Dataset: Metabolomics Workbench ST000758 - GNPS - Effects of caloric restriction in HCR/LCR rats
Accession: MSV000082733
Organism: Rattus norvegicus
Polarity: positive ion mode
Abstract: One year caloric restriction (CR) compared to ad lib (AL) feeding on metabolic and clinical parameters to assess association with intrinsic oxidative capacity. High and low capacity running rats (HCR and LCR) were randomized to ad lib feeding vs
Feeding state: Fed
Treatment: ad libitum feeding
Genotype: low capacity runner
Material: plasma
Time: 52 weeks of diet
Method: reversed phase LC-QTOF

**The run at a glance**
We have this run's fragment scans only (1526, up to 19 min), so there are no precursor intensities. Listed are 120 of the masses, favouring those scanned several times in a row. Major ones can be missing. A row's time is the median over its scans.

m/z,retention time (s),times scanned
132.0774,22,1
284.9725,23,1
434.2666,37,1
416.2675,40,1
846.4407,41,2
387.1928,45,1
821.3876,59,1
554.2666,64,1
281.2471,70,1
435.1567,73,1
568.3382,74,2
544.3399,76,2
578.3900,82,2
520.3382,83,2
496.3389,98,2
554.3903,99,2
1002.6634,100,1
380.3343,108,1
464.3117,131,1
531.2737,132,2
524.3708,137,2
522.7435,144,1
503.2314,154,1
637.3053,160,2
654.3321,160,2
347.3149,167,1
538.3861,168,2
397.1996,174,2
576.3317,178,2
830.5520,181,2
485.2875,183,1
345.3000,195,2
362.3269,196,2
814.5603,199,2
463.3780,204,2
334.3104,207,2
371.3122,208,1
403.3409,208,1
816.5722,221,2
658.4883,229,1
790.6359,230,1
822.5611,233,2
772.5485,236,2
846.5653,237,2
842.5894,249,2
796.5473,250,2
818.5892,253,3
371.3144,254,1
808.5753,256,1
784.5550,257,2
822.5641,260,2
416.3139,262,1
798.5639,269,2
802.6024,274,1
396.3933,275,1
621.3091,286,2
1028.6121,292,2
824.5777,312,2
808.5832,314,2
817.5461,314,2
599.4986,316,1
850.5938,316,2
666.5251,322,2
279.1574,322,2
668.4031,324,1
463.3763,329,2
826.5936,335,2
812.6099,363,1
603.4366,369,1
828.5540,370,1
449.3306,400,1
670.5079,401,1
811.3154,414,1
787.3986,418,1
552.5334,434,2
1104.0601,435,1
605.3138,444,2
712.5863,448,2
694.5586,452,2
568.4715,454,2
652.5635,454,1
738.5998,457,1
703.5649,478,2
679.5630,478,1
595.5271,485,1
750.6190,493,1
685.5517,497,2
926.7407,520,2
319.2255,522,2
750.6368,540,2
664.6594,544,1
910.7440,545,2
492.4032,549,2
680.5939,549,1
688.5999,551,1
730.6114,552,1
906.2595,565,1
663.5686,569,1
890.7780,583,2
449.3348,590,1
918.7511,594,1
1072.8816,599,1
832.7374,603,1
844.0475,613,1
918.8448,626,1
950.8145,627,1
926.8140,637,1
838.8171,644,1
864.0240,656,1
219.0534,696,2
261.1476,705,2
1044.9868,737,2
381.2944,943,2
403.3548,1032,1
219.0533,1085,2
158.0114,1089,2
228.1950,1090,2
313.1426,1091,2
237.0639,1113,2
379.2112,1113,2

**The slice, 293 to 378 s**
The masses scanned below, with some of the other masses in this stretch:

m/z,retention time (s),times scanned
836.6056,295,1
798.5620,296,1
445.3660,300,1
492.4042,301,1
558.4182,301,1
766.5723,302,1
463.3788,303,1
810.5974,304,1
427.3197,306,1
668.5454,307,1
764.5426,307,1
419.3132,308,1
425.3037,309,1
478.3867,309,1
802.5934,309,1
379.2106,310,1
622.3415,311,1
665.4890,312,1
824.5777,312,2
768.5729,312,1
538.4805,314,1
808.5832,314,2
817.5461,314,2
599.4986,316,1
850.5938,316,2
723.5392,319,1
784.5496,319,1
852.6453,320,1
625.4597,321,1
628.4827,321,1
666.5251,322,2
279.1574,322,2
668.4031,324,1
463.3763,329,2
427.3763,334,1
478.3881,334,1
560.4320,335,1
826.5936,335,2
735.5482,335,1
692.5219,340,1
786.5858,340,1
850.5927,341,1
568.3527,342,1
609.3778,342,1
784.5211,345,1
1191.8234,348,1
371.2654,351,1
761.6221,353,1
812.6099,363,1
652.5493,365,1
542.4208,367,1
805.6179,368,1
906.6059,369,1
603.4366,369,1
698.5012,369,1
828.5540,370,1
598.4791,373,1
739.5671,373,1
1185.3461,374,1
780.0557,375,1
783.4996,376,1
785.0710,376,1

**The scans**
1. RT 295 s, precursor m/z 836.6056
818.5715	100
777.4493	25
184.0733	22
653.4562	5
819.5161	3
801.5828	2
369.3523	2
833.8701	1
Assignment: Best ion formula, uncertain: C48H85NO8P+. The selected precursor is its M+2 isotope peak. (p = 0.53)

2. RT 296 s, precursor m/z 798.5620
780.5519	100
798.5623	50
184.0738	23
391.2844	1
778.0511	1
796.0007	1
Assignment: Ion C44H81NO9P+, likely [M+H]+ of C44H80NO9P; structure open. (p = 0.90).
Assigned peaks:
- m/z 798.5623 C44H81NO9P+ precursor
- m/z 780.5519 C44H79NO8P+
- m/z 184.0738 C5H15NO4P+

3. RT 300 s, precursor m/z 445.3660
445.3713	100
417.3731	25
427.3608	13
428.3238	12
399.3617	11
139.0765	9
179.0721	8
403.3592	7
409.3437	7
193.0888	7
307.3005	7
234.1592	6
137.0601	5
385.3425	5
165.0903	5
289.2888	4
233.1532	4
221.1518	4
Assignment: Best ion formula, uncertain: C29H49O3+. (p = 0.87).
Assigned peaks:
- m/z 445.3713 C29H49O3+ precursor
- m/z 417.3731 C28H49O2+
- m/z 403.3592 C27H47O2+
- m/z 399.3617 C28H47O+
- m/z 307.3005 C21H39O+
- m/z 289.2888 C21H37+
- m/z 233.1532 C15H21O2+
- m/z 165.0903 C10H13O2+
- m/z 139.0765 C8H11O2+
- m/z 137.0601 C8H9O2+
Ranked candidates for C29H48O3 [M+H]+:
- CC(=O)Oc1cc(C)c2c(c1)CCC(C)(CCCC(C)CCCC(C)CCCC(C)C)O2 10%
- Schleicherastatin 5, CCC(CC(O)C(C)C1CCC2C3C(=O)C=C4CC(O)CCC4(C)C3CCC12C)C(C)C 3%
- none of these 87%

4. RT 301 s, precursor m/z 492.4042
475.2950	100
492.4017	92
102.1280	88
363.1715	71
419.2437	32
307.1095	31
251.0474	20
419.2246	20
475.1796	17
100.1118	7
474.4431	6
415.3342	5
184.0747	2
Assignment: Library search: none. No formula scored well. Small ions: 102.1280 C6H16N+, 100.1118 C6H14N+.

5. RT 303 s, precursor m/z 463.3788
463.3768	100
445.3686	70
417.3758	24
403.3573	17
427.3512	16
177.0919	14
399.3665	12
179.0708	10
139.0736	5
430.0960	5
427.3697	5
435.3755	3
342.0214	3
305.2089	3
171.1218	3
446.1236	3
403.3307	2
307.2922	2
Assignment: Ion C29H51O4+, likely [M+H]+ of C29H50O4; structure open. (p = 0.84).
Assigned peaks:
- m/z 463.3768 C29H51O4+ precursor
- m/z 445.3686 C29H49O3+
- m/z 417.3758 C28H49O2+
- m/z 403.3573 C27H47O2+
- m/z 179.0708 C10H11O3+
- m/z 177.0919 C11H13O2+
Ranked candidates for C29H50O4 [M+H]+:
- CC1=C(C)C(=O)C2(CCC(C)(O)CCCC(C)CCCC(C)CCCC(C)C)OC2(C)C1=O 12%
- Alpha-Tocospiro A, CC(=O)C1(O)C(C)=C(C)C(=O)C12CCC(C)(CCCC(C)CCCC(C)CCCC(C)C)O2 11%
- CC1=C(CCC(C)(O)CCCC(C)CCCC(C)CCCC(C)C)C(=O)C2(C)OC2(C)C1=O 11%
- CC(=O)C12OC(C)(CCCC(C)CCCC(C)CCCC(C)C)CCC1(O)C(=O)C(C)=C2C 5%
- CC1=C2CCC(C)(CCCC(C)CCCC(C)CCCC(C)C)OC23OC3(C)C(C)(O)C1=O 3%
- none of these 58%

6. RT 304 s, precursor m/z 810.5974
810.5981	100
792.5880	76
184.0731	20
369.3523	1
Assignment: Best ion formula, uncertain: C46H85NO8P+. (p = 0.66).
Assigned peaks:
- m/z 810.5981 C46H85NO8P+ precursor
- m/z 792.5880 C46H83NO7P+
- m/z 184.0731 C5H15NO4P+

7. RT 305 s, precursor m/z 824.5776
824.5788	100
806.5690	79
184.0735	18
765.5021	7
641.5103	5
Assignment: Tentatively the lipid PC 36:2;O (C44H84NO9P, [M+Na]+). This ion alone may not settle the call. (p = 0.69).
Assigned peaks:
- m/z 824.5788 C44H84NNaO9P+ precursor
- m/z 806.5690 C44H82NNaO8P+
- m/z 765.5021 C41H75NaO9P+

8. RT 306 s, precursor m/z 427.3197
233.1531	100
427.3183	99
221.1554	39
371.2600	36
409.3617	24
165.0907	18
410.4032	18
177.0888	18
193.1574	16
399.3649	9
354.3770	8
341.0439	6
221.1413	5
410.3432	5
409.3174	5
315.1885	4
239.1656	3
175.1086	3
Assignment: Best ion formula, uncertain: C28H43O3+. The call may need more than this one scan. (p = 0.51).
Assigned peaks:
- m/z 427.3183 C28H43O3+ precursor
- m/z 371.2600 C24H35O3+
- m/z 233.1531 C15H21O2+
- m/z 165.0907 C10H13O2+

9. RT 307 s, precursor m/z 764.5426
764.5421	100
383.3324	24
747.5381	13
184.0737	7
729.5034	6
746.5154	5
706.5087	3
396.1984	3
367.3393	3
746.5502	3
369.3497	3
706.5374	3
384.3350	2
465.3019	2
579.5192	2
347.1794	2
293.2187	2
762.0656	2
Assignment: Tentatively the lipid PS 34:0 (C40H78NO10P, [M+H]+). (p = 0.58).
Assigned peaks:
- m/z 764.5421 C40H79NO10P+ precursor
- m/z 729.5034 C40H74O9P+
- m/z 706.5374 C38H77NO8P+
- m/z 383.3324 C27H43O+
- m/z 369.3497 C27H45+
- m/z 184.0737 C5H15NO4P+

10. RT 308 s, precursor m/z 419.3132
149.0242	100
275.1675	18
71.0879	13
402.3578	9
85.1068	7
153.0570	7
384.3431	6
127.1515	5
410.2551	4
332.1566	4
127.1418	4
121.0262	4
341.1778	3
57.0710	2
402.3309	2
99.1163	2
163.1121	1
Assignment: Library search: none. Formula candidates: C26H43O4+, score 0.08.

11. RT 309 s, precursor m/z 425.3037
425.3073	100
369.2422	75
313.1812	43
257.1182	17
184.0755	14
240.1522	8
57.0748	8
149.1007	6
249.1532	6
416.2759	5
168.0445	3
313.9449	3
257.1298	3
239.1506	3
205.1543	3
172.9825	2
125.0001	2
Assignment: Ion C28H41O3+, likely [M+H]+ of C28H40O3; structure open. This scan alone may not settle the call. (p = 0.79).
Assigned peaks:
- m/z 425.3073 C28H41O3+ precursor
- m/z 369.2422 C24H33O3+
- m/z 313.1812 C20H25O3+
- m/z 257.1182 C16H17O3+
- m/z 240.1522 C17H20O+•

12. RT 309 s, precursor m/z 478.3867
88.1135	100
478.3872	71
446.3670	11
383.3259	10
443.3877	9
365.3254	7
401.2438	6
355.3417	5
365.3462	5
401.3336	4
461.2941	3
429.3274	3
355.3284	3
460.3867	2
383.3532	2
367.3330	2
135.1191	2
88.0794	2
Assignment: Best ion formula, uncertain: C29H52NO4+. This scan alone may not settle the call.

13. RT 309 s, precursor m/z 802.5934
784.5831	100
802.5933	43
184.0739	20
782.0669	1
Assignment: Elutes with scan 7, and together they fit one molecule, C44H84NO9P, as [M+Na]+ there and [M+H]+ here. Tentatively the lipid PC 36:2;O (C44H84NO9P, [M+H]+). (p = 0.76).
Assigned peaks:
- m/z 802.5933 C44H85NO9P+ precursor
- m/z 784.5831 C44H83NO8P+
- m/z 184.0739 C5H15NO4P+

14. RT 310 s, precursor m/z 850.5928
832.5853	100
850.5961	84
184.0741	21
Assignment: Tentatively the lipid PC 40:6;O (C48H84NO9P, [M+H]+). (p = 0.60).
Assigned peaks:
- m/z 850.5961 C48H85NO9P+ precursor
- m/z 832.5853 C48H83NO8P+
- m/z 184.0741 C5H15NO4P+

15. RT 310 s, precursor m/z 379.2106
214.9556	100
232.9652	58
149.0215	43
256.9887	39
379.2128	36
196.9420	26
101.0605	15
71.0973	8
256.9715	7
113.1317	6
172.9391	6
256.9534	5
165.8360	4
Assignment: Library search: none. No formula scored well. Small ions: 113.1317 C8H17+, 101.0605 C5H9O2+.

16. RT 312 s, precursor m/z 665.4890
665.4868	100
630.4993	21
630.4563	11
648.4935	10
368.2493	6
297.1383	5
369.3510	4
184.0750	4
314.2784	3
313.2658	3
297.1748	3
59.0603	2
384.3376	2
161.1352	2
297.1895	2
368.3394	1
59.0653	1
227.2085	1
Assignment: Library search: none. No formula scored well. Losses from the precursor: H2O + NH3 to 630.4563. Small ions: 59.0603 C2H7N2+.

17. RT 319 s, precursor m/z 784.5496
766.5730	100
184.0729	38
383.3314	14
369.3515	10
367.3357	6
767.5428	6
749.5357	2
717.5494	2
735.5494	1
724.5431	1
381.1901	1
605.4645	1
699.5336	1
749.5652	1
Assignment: Best ion formula, uncertain: C43H79NO9P+.

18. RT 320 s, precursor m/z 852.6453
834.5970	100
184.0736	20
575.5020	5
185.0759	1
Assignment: Best ion formula, uncertain: C49H91NO8P+. Some main peaks are unassigned, so the spectrum may be mixed.

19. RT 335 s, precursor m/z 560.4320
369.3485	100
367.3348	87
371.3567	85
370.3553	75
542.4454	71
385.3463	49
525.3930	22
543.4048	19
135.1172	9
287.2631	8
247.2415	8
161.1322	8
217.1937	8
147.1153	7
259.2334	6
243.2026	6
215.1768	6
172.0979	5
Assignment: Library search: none. No formula scored well. Small ions: 172.0979 C8H14NO3+, 161.1322 C12H17+, 135.1172 C10H15+.

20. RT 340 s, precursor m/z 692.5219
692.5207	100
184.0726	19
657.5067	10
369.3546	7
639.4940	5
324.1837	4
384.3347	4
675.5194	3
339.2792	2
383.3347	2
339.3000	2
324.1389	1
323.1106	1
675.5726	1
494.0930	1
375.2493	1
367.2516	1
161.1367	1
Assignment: [M+H]+ of PC 29:0, C37H74NO8P (rule-based lipid annotation).
Assigned peaks:
- m/z 692.5207 C37H75NO8P+ precursor
- m/z 639.4940 C34H72O8P+
- m/z 324.1837 C18H29O3P+•
- m/z 184.0726 C5H15NO4P+

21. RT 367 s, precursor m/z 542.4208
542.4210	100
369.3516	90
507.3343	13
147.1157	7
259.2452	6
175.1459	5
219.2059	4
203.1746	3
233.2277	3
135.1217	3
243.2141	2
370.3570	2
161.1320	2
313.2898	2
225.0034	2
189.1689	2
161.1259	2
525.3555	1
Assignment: Best ion formula, uncertain: C34H56NO4+. (p = 0.75).
Assigned peaks:
- m/z 542.4210 C34H56NO4+ precursor
- m/z 369.3516 C27H45+

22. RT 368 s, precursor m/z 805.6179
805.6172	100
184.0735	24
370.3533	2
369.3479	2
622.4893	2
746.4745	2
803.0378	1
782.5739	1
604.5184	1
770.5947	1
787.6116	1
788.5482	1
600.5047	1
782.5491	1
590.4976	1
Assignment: Best ion formula, uncertain: C45H87N2NaO6P+. This ion alone may not settle the call. (p = 0.63)

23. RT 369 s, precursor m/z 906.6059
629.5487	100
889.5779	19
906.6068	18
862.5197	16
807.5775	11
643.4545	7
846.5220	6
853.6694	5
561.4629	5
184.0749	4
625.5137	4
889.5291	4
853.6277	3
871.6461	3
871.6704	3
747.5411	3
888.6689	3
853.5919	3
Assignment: Fragments are those of a phosphatidylinositol. Mass fits PI 38:3, C47H85O13P, as [M+NH4]+. Only the total of carbons and double bonds is known.
Assigned peaks:
- m/z 906.6068 C47H89NO13P+ precursor
- m/z 889.5779 C47H86O13P+
- m/z 807.5775 C43H84O11P+
- m/z 643.4545 C32H68O10P+
- m/z 629.5487 C41H73O4+
- m/z 561.4629 C32H66O5P+

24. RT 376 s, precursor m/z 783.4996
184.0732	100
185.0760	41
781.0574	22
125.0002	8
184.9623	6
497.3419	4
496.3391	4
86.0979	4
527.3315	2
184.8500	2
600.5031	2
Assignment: Best ion formula, uncertain: C42H73NO10P+. The selected precursor is its M+1 isotope peak. (p = 0.60)

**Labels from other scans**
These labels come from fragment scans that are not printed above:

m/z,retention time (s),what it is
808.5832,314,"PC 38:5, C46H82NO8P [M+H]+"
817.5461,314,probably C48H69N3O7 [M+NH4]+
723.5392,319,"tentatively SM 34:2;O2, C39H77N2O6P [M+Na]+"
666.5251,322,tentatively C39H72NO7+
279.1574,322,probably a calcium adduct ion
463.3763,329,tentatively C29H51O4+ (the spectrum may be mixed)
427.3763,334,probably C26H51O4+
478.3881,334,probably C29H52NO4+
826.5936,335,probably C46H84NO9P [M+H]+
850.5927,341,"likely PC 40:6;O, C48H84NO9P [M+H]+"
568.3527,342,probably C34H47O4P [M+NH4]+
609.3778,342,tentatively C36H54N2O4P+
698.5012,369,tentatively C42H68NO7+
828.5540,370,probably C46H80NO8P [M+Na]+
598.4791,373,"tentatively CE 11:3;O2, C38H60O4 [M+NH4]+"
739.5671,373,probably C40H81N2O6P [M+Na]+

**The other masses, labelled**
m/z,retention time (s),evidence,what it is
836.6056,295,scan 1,perhaps an isotope peak of C48H85NO8P+
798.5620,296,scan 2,probably C44H80NO9P [M+H]+
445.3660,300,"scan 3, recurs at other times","tentatively C29H49O3+ (perhaps background, or a peak's tail)"
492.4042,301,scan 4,unknown
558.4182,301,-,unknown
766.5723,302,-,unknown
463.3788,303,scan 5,probably C29H50O4 [M+H]+
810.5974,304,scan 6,tentatively C46H85NO8P+
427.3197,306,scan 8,tentatively C28H43O3+
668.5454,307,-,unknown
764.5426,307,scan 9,"tentatively PS 34:0, C40H78NO10P [M+H]+"
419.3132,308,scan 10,unknown
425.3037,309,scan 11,probably C28H40O3 [M+H]+
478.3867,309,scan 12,tentatively C29H52NO4+
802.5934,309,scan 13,"tentatively PC 36:2;O, C44H84NO9P [M+H]+"
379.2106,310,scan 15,unknown
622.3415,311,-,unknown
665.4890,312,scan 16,unknown
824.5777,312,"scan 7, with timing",probably [M+Na]+ of the molecule that gives 802.5934 (tentatively PC 36:2;O)
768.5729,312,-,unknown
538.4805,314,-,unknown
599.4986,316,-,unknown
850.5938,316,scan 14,"tentatively PC 40:6;O, C48H84NO9P [M+H]+"
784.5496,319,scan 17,tentatively C43H79NO9P+
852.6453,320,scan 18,tentatively C49H91NO8P+ (the spectrum may be mixed)
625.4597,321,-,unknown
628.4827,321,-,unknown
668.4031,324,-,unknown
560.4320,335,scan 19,unknown
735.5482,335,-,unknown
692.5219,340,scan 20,"PC 29:0, C37H74NO8P [M+H]+"
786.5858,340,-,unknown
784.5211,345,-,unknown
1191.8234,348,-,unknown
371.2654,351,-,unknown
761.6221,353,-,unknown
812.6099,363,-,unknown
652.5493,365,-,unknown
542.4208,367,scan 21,tentatively C34H56NO4+
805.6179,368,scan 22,tentatively C45H87N2NaO6P+
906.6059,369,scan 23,"PI 38:3, C47H85O13P [M+NH4]+"
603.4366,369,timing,probably [M+Na]+ of the molecule that gives 598.4791 (tentatively CE 11:3;O2)
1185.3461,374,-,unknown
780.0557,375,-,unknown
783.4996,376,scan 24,perhaps an isotope peak of C42H73NO10P+
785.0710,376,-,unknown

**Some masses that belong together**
- At 309 s, 2 masses probably come from one molecule, tentatively PC 36:2;O (C44H84NO9P): 802.5934 [M+H]+ and 824.5777 [M+Na]+.
- At 373 s, 2 masses probably come from one molecule, tentatively CE 11:3;O2 (C38H60O4): 598.4791 [M+NH4]+ and 603.4366 [M+Na]+.